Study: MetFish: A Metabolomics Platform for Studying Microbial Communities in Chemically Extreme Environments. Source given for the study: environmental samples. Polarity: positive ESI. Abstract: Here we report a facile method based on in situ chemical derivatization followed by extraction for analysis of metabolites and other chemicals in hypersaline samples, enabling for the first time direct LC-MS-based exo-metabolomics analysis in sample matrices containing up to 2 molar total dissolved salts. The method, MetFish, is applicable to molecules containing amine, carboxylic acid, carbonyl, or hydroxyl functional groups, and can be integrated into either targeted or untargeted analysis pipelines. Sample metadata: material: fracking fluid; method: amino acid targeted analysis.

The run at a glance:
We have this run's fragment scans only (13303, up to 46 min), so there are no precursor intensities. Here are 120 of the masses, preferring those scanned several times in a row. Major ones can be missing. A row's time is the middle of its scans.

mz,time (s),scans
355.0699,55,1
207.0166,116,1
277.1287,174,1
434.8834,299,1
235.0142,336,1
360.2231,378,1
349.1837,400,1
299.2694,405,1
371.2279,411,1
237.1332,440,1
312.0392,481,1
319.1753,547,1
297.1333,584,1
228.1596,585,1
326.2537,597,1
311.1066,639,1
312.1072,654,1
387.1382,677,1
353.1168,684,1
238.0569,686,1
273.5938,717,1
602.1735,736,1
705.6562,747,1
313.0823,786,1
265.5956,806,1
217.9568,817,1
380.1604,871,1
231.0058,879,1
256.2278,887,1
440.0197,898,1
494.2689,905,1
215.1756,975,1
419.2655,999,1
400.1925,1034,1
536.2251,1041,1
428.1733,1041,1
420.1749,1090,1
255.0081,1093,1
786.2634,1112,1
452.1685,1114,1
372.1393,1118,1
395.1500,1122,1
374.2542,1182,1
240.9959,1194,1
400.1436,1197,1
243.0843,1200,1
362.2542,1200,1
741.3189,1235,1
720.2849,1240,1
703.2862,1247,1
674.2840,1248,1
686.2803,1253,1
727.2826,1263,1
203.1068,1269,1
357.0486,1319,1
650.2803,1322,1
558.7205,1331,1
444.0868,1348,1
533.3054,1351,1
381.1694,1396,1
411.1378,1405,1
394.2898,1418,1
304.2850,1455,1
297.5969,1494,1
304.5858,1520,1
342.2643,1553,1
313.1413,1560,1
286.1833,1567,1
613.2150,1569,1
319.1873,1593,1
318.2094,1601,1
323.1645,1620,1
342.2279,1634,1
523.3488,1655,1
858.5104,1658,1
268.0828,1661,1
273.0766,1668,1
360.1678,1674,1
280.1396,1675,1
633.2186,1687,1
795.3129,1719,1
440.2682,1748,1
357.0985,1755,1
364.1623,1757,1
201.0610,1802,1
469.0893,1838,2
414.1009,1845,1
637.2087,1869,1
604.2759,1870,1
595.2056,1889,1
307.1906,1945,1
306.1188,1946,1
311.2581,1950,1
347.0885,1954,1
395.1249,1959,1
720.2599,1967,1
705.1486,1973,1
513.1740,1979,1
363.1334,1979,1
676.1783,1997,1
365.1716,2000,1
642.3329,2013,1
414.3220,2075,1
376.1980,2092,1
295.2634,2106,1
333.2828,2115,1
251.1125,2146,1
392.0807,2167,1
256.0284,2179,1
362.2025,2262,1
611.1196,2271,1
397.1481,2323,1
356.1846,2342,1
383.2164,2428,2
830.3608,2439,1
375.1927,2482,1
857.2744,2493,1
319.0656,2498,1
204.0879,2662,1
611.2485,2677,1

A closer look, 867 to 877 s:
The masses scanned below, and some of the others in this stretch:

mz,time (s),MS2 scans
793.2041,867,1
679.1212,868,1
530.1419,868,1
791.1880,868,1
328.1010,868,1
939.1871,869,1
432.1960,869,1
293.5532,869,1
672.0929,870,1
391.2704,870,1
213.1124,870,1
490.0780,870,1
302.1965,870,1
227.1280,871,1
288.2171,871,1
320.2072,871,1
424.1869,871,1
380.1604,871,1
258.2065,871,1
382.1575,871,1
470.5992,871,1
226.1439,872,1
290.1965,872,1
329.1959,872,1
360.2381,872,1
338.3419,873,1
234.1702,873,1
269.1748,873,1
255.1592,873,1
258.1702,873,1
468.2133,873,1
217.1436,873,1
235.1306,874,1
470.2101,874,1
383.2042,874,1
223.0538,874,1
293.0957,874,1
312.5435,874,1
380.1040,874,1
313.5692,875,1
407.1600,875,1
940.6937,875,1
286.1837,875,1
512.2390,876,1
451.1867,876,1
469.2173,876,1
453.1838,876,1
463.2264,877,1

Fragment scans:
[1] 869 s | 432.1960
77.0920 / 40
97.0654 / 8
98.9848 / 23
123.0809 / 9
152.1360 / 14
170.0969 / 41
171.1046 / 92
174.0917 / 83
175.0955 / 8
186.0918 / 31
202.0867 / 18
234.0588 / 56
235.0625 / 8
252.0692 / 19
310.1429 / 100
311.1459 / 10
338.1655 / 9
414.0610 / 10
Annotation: Tentative composition C22H30N3O4S+. Estimated probability 0.72.
Peaks:
  97.0654 C6H9O+
  123.0809 C8H11O+
  186.0918 C12H12NO+
  202.0867 C12H12NO2+
  234.0588 C12H12NO2S+
  252.0692 C12H14NO3S+

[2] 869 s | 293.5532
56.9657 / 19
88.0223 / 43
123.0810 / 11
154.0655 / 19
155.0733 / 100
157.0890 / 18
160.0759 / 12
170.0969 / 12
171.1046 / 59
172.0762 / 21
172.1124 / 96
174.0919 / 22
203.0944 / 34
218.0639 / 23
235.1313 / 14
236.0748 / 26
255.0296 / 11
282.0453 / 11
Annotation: No confident formula. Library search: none.

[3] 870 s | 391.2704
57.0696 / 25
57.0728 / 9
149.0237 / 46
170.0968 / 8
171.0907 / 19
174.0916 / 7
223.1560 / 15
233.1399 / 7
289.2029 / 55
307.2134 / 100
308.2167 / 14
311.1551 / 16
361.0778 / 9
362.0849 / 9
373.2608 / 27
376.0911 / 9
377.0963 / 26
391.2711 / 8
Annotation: Mass differences fit H2O to 373.2608. Fragments with one fitting formula: 57.0696 C4H9+. Formula candidates: C21H35N4O3+ 0.38. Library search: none.

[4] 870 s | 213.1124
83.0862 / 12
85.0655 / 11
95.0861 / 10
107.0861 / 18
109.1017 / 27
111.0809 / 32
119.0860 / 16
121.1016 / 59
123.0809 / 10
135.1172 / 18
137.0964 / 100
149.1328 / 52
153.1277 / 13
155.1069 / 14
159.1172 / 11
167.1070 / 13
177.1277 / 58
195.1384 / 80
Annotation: Composition C11H17O4+; not identified further. Estimated probability 0.93.
Peaks:
  83.0862 C6H11+
  85.0655 C5H9O+
  95.0861 C7H11+
  107.0861 C8H11+
  109.1017 C8H13+
  111.0809 C7H11O+
  119.0860 C9H11+ (C2H6O4 lost)
  121.1016 C9H13+ (C2H4O4 lost)
  123.0809 C8H11O+ (C3H6O3 lost)
  135.1172 C10H15+ (CH2O4 lost)
  137.0964 C9H13O+ (C2H4O3 lost)
  155.1069 C9H15O2+ (C2H2O2 lost)
  167.1070 C10H15O2+ (CH2O2 lost)

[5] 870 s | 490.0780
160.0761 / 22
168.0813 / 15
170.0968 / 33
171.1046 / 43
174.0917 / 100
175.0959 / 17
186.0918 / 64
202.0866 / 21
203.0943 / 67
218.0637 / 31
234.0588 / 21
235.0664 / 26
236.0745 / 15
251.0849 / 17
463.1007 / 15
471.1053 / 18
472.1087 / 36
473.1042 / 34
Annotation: No confident formula. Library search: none.

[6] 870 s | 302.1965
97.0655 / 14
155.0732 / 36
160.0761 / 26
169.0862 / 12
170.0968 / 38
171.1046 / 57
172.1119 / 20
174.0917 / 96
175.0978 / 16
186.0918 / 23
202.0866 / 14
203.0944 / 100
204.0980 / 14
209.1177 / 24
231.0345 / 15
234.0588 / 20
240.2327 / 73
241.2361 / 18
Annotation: Tentative composition C15H28NO5+.

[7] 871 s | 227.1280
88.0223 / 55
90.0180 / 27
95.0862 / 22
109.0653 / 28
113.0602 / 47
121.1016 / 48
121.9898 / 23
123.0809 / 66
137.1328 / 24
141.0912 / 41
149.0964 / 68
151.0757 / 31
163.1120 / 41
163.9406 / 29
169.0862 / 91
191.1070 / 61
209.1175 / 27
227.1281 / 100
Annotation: Composition C12H19O4+; not identified further. Estimated probability 1.00.
Peaks:
  95.0862 C7H11+
  109.0653 C7H9O+
  113.0602 C6H9O2+
  121.1016 C9H13+
  123.0809 C8H11O+
  137.1328 C10H17+ (C2H2O4 lost)
  141.0912 C8H13O2+ (C4H6O2 lost)
  149.0964 C10H13O+ (C2H6O3 lost)
  151.0757 C9H11O2+ (C3H8O2 lost)
  163.1120 C11H15O+ (CH2O2 + H2O lost)
  169.0862 C9H13O3+ (C3H6O lost)
  191.1070 C12H15O2+ (2 H2O lost)
  209.1175 C12H17O3+ (H2O lost)
  227.1281 C12H19O4+ (precursor)

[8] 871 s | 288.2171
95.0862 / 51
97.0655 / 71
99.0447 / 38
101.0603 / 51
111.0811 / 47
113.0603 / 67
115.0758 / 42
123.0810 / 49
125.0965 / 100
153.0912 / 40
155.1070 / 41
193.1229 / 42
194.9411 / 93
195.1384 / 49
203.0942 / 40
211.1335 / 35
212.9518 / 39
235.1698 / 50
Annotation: Tentative composition C15H30NO4+. Estimated probability 0.81.
Peaks:
  95.0862 C7H11+
  97.0655 C6H9O+
  99.0447 C5H7O2+
  101.0603 C5H9O2+
  111.0811 C7H11O+
  113.0603 C6H9O2+
  115.0758 C6H11O2+
  123.0810 C8H11O+
  125.0965 C8H13O+
  153.0912 C9H13O2+
  155.1070 C9H15O2+
  193.1229 C12H17O2+
  195.1384 C12H19O2+
  211.1335 C12H19O3+
  235.1698 C15H23O2+ (2 H2O + NH3 lost)

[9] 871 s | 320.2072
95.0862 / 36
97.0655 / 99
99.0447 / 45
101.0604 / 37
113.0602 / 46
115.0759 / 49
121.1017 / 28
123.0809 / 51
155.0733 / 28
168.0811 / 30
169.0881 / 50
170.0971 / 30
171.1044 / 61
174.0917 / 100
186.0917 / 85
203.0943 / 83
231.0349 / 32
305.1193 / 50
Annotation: Tentative composition C15H30NO6+. Estimated probability 0.53.
Peaks:
  95.0862 C7H11+
  97.0655 C6H9O+
  99.0447 C5H7O2+
  101.0604 C5H9O2+
  113.0602 C6H9O2+
  115.0759 C6H11O2+
  121.1017 C9H13+
  123.0809 C8H11O+
  155.0733 C11H9N+•
  168.0811 C12H10N+

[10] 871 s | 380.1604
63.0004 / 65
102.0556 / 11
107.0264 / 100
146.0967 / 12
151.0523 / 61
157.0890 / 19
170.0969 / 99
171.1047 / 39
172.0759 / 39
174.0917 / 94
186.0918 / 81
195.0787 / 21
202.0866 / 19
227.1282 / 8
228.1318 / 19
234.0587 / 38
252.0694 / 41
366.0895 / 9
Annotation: Fragments with one fitting formula: 146.0967 C10H12N+, 102.0556 C4H8NO2+. No confident formula. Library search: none.

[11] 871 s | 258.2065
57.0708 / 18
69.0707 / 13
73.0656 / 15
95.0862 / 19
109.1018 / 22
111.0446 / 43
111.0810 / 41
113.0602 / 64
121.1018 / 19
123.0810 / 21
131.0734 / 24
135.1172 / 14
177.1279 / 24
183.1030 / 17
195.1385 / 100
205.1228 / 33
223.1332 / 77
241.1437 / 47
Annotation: Likely formula C14H24O3 ([M+NH4]+, ion C14H28NO3+). Estimated probability 0.75.
Peaks:
  57.0708 C4H9+
  69.0707 C5H9+
  73.0656 C4H9O+
  95.0862 C7H11+
  109.1018 C8H13+
  111.0446 C6H7O2+
  111.0810 C7H11O+
  113.0602 C6H9O2+
  121.1018 C9H13+
  123.0810 C8H11O+
  135.1172 C10H15+
  177.1279 C12H17O+
  195.1385 C12H19O2+

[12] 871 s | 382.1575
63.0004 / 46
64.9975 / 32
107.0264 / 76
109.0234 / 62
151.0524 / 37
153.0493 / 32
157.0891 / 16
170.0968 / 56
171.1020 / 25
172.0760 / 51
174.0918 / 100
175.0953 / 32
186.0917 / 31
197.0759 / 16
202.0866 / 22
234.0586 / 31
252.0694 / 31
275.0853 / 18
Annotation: No confident formula. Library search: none.

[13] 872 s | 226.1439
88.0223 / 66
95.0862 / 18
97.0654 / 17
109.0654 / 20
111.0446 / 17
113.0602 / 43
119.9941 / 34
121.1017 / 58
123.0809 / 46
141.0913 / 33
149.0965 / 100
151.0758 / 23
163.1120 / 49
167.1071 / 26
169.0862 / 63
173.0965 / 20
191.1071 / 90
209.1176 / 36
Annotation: Tentative composition C12H20NO3+. Estimated probability 0.89.
Peaks:
  95.0862 C7H11+
  97.0654 C6H9O+
  109.0654 C7H9O+
  111.0446 C6H7O2+
  113.0602 C6H9O2+
  121.1017 C9H13+
  123.0809 C8H11O+
  141.0913 C8H13O2+ (C4H7NO lost)
  149.0965 C10H13O+ (C2H7NO2 lost)
  151.0758 C9H11O2+ (C3H9NO lost)
  163.1120 C11H15O+ (CH5NO2 lost)
  167.1071 C10H15O2+ (C2H5NO lost)
  169.0862 C9H13O3+ (C3H7N lost)
  173.0965 C12H13O+ (2 H2O + NH3 lost)
  191.1071 C12H15O2+ (H2O + NH3 lost)
  209.1176 C12H17O3+ (NH3 lost)

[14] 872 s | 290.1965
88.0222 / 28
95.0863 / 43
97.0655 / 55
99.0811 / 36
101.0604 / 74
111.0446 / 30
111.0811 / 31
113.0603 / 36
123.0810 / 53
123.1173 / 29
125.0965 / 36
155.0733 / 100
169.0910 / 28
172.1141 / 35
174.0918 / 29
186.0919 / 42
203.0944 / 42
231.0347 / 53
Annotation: Tentative composition C14H28NO5+. Estimated probability 0.57.
Peaks:
  95.0863 C7H11+
  97.0655 C6H9O+
  99.0811 C6H11O+
  101.0604 C5H9O2+
  111.0446 C6H7O2+
  111.0811 C7H11O+
  113.0603 C6H9O2+
  123.0810 C8H11O+
  123.1173 C9H15+
  125.0965 C8H13O+

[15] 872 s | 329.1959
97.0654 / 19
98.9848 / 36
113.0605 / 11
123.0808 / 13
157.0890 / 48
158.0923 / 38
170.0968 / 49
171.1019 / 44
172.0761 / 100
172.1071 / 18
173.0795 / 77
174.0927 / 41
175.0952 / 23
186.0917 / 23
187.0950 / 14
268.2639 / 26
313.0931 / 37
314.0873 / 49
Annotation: Fragments with one fitting formula: 123.0808 C8H11O+, 113.0605 C6H9O2+, 97.0654 C6H9O+. No confident formula. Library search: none.

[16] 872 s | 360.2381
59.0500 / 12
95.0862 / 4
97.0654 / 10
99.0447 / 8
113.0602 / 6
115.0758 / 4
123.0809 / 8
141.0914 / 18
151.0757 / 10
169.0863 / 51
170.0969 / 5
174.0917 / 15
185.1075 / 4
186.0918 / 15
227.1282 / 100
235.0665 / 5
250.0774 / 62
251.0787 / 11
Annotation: Likely formula C18H30O6 ([M+NH4]+, ion C18H34NO6+). Estimated probability 0.84.
Peaks:
  59.0500 C3H7O+
  95.0862 C7H11+
  97.0654 C6H9O+
  99.0447 C5H7O2+
  113.0602 C6H9O2+
  123.0809 C8H11O+
  141.0914 C8H13O2+
  151.0757 C9H11O2+
  169.0863 C9H13O3+
  186.0918 C12H12NO+
  227.1282 C12H19O4+

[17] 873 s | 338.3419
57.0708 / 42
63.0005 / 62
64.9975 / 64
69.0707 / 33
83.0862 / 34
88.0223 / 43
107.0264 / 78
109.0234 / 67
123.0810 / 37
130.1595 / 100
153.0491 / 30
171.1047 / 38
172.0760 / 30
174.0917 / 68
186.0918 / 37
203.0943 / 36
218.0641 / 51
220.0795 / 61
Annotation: Tentative composition C22H44NO+. Much of the strong signal is not assigned to this ion.

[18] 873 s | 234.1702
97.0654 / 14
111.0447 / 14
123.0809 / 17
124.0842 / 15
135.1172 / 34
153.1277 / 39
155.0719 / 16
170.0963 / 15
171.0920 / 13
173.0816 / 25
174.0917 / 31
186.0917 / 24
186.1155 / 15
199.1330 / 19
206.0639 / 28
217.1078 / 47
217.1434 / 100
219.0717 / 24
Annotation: Composition C11H24NO4+; not identified further.

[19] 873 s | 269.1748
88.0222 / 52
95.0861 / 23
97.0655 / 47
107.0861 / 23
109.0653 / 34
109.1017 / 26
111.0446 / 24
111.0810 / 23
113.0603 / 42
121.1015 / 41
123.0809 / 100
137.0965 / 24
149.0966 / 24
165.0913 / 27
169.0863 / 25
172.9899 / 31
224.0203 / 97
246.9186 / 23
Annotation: Composition C15H25O4+; not identified further. Estimated probability 1.00.
Peaks:
  95.0861 C7H11+
  97.0655 C6H9O+
  107.0861 C8H11+
  109.0653 C7H9O+
  109.1017 C8H13+
  111.0446 C6H7O2+
  111.0810 C7H11O+
  113.0603 C6H9O2+
  121.1015 C9H13+
  123.0809 C8H11O+
  137.0965 C9H13O+
  149.0966 C10H13O+
  165.0913 C10H13O2+
  169.0863 C9H13O3+

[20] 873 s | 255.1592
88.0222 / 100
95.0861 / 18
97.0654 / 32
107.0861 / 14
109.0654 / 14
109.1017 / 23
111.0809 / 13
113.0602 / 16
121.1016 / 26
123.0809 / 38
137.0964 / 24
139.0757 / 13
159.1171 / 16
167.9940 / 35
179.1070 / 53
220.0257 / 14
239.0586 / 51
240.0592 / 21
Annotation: Likely formula C14H22O4 ([M+H]+, ion C14H23O4+). Estimated probability 0.81.
Peaks:
  95.0861 C7H11+
  97.0654 C6H9O+
  107.0861 C8H11+
  109.0654 C7H9O+
  109.1017 C8H13+
  111.0809 C7H11O+
  113.0602 C6H9O2+
  121.1016 C9H13+
  123.0809 C8H11O+
  137.0964 C9H13O+
  139.0757 C8H11O2+
  159.1171 C12H15+
  179.1070 C11H15O2+ (C3H8O2 lost)

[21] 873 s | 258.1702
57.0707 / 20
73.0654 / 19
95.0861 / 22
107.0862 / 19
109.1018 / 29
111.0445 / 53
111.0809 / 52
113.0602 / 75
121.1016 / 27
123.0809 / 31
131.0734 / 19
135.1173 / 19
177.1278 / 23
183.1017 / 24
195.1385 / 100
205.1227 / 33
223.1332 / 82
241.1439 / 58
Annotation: Composition C13H24NO4+; not identified further. Estimated probability 1.00.
Peaks:
  57.0707 C4H9+
  73.0654 C4H9O+
  95.0861 C7H11+
  107.0862 C8H11+
  109.1018 C8H13+
  111.0445 C6H7O2+
  111.0809 C7H11O+
  113.0602 C6H9O2+
  121.1016 C9H13+
  123.0809 C8H11O+
  135.1173 C10H15+
  177.1278 C12H17O+
  183.1017 C10H15O3+ (C3H9NO lost)
  195.1385 C12H19O2+ (CH5NO2 lost)
  205.1227 C13H17O2+ (2 H2O + NH3 lost)
  223.1332 C13H19O3+ (H2O + NH3 lost)
  241.1439 C13H21O4+ (NH3 lost)

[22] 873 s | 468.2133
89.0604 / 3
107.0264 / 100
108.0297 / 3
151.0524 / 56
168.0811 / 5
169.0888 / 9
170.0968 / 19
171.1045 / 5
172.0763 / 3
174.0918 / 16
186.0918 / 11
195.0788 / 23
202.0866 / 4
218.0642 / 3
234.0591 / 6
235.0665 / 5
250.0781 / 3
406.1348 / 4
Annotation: Formula candidates: C21H36NNaO7P+ 0.54. If right, neutral C21H36NO7P, [M+Na]+. Under C21H36NNaO7P+: fragment formulas: 186.0918 C12H12NO+, 168.0811 C12H10N+. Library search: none.

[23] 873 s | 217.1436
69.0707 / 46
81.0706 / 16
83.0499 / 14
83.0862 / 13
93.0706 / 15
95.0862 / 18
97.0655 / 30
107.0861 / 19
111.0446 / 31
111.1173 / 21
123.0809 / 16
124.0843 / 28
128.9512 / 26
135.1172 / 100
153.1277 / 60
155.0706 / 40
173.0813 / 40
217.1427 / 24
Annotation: Composition C11H21O4+; not identified further. Estimated probability 1.00.
Peaks:
  69.0707 C5H9+
  81.0706 C6H9+
  83.0499 C5H7O+
  83.0862 C6H11+
  93.0706 C7H9+
  95.0862 C7H11+
  97.0655 C6H9O+
  107.0861 C8H11+
  111.0446 C6H7O2+
  111.1173 C8H15+
  123.0809 C8H11O+
  135.1172 C10H15+
  153.1277 C10H17O+ (CH2O2 + H2O lost)
  155.0706 C8H11O3+
  173.0813 C8H13O4+ (C3H8 lost)
  217.1427 C11H21O4+ (precursor)

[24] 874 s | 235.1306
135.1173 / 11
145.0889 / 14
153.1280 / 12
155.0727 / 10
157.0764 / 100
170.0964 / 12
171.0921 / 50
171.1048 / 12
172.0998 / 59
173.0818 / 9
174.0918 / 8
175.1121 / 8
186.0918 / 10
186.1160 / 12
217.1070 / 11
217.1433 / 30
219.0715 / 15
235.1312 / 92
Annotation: Tentative composition C12H20NaO3+. This ion alone may not settle the call. Much of the strong signal is not assigned to this ion.

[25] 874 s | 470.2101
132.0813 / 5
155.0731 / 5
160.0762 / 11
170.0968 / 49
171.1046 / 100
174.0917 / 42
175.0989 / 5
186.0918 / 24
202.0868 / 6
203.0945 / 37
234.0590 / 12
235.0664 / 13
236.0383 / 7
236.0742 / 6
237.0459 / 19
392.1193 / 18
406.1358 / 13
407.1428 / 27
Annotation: Tentative composition C23H33N3NaO4S+. This ion alone may not settle the call. Estimated probability 0.71.
Peaks:
  132.0813 C9H10N+
  160.0762 C10H10NO+
  186.0918 C12H12NO+
  202.0868 C12H12NO2+
  203.0945 C12H13NO2+•
  234.0590 C12H12NO2S+
  235.0664 C12H13NO2S+•
  236.0383 C11H10NO3S+
  236.0742 C12H14NO2S+

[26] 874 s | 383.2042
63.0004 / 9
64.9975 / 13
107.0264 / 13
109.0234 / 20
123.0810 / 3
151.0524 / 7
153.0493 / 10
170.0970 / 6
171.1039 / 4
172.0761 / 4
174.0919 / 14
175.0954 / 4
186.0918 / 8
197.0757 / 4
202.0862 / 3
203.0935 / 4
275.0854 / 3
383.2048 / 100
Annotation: Fragments with one fitting formula: 123.0810 C8H11O+. No confident formula. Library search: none.

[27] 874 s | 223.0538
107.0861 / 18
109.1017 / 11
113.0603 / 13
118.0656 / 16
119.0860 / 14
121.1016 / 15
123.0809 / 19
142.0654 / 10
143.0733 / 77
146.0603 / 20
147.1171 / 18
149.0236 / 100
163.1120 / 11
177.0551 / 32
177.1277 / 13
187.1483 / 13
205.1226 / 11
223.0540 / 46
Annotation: Likely formula C10H10N2O2S ([M+H]+, ion C10H11N2O2S+).

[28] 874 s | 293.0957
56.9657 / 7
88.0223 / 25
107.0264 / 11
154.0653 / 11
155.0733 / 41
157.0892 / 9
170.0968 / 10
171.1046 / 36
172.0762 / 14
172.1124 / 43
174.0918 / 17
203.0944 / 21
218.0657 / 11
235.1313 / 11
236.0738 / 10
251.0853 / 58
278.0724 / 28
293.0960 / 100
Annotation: Tentative composition C14H17N2O3S+. Estimated probability 0.55.
Peaks:
  88.0223 C3H6NS+
  154.0653 C11H8N+
  155.0733 C11H9N+•
  157.0892 C11H11N+•
  172.0762 C11H10NO+
  172.1124 C12H14N+
  203.0944 C12H13NO2+•
  251.0853 C12H15N2O2S+ (C2H2O lost)
  278.0724 C13H14N2O3S+•
  293.0960 C14H17N2O3S+ (precursor)
Chance of each structure for C14H16N2O3S [M+H]+:
  COc1ccc(OC)c(Nc2nc(C)c(C(C)=O)s2)c1: 0.37
  CN(C)c1cccc2c(S(=O)(=O)C(N)C=O)cccc12: 0.06
  none of these: 0.57

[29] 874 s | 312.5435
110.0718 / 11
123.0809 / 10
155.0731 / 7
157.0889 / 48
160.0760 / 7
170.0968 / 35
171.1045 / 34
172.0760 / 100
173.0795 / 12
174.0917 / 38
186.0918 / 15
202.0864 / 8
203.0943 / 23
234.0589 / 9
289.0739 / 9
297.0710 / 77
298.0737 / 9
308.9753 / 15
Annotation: Fragments with one fitting formula: 110.0718 C5H8N3+. No confident formula. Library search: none.

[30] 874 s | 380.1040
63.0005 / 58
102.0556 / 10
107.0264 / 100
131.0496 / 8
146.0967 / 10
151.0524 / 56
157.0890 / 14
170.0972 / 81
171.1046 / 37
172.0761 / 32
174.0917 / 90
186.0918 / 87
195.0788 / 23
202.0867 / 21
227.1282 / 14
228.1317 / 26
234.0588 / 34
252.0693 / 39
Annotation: Fragments with one fitting formula: 146.0967 C10H12N+, 102.0556 C4H8NO2+. No confident formula. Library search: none.

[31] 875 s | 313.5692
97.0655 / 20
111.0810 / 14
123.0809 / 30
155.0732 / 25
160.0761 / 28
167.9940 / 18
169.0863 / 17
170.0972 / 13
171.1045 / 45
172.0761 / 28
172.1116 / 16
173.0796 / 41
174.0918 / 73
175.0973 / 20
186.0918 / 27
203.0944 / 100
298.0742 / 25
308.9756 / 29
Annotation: Fragments with one fitting formula: 111.0810 C7H11O+, 97.0655 C6H9O+. No confident formula. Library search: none.

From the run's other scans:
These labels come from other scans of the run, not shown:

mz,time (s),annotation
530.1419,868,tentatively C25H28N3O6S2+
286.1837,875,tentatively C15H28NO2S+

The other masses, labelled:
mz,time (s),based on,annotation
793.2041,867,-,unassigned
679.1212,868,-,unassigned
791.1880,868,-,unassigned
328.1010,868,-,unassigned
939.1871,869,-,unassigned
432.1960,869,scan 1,tentatively C22H30N3O4S+
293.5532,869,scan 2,unassigned
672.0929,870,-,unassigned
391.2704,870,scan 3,unassigned
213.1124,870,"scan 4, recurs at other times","C11H17O4+ (perhaps background, or a peak's tail)"
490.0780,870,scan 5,unassigned
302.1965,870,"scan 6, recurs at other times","tentatively C15H28NO5+ (perhaps background, or a peak's tail)"
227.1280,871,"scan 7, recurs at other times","C12H19O4+ (perhaps background, or a peak's tail)"
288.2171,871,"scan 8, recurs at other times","tentatively C15H30NO4+ (perhaps background, or a peak's tail)"
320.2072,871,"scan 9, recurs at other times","tentatively C15H30NO6+ (perhaps background, or a peak's tail)"
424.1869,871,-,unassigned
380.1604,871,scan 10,unassigned
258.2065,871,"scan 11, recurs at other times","probably C14H24O3 [M+NH4]+ (perhaps background, or a peak's tail)"
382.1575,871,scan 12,unassigned
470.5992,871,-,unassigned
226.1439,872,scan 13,tentatively C12H20NO3+
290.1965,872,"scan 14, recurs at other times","tentatively C14H28NO5+ (perhaps background, or a peak's tail)"
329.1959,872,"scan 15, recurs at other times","unassigned (perhaps background, or a peak's tail)"
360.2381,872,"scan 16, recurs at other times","probably C18H30O6 [M+NH4]+ (perhaps background, or a peak's tail)"
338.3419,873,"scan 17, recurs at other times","tentatively C22H44NO+ (the spectrum may be mixed) (perhaps background, or a peak's tail)"
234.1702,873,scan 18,probably C11H24NO4+
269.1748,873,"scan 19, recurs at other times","C15H25O4+ (perhaps background, or a peak's tail)"
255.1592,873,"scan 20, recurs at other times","probably C14H22O4 [M+H]+ (perhaps background, or a peak's tail)"
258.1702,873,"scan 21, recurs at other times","C13H24NO4+ (perhaps background, or a peak's tail)"
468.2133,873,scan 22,unassigned
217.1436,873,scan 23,C11H21O4+
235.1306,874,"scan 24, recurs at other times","tentatively C12H20NaO3+ (the spectrum may be mixed) (perhaps background, or a peak's tail)"
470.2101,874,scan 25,tentatively C23H33N3NaO4S+
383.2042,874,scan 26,unassigned
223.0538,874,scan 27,probably C10H10N2O2S [M+H]+
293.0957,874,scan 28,tentatively C14H17N2O3S+
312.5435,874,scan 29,unassigned
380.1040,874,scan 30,unassigned
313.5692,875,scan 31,unassigned
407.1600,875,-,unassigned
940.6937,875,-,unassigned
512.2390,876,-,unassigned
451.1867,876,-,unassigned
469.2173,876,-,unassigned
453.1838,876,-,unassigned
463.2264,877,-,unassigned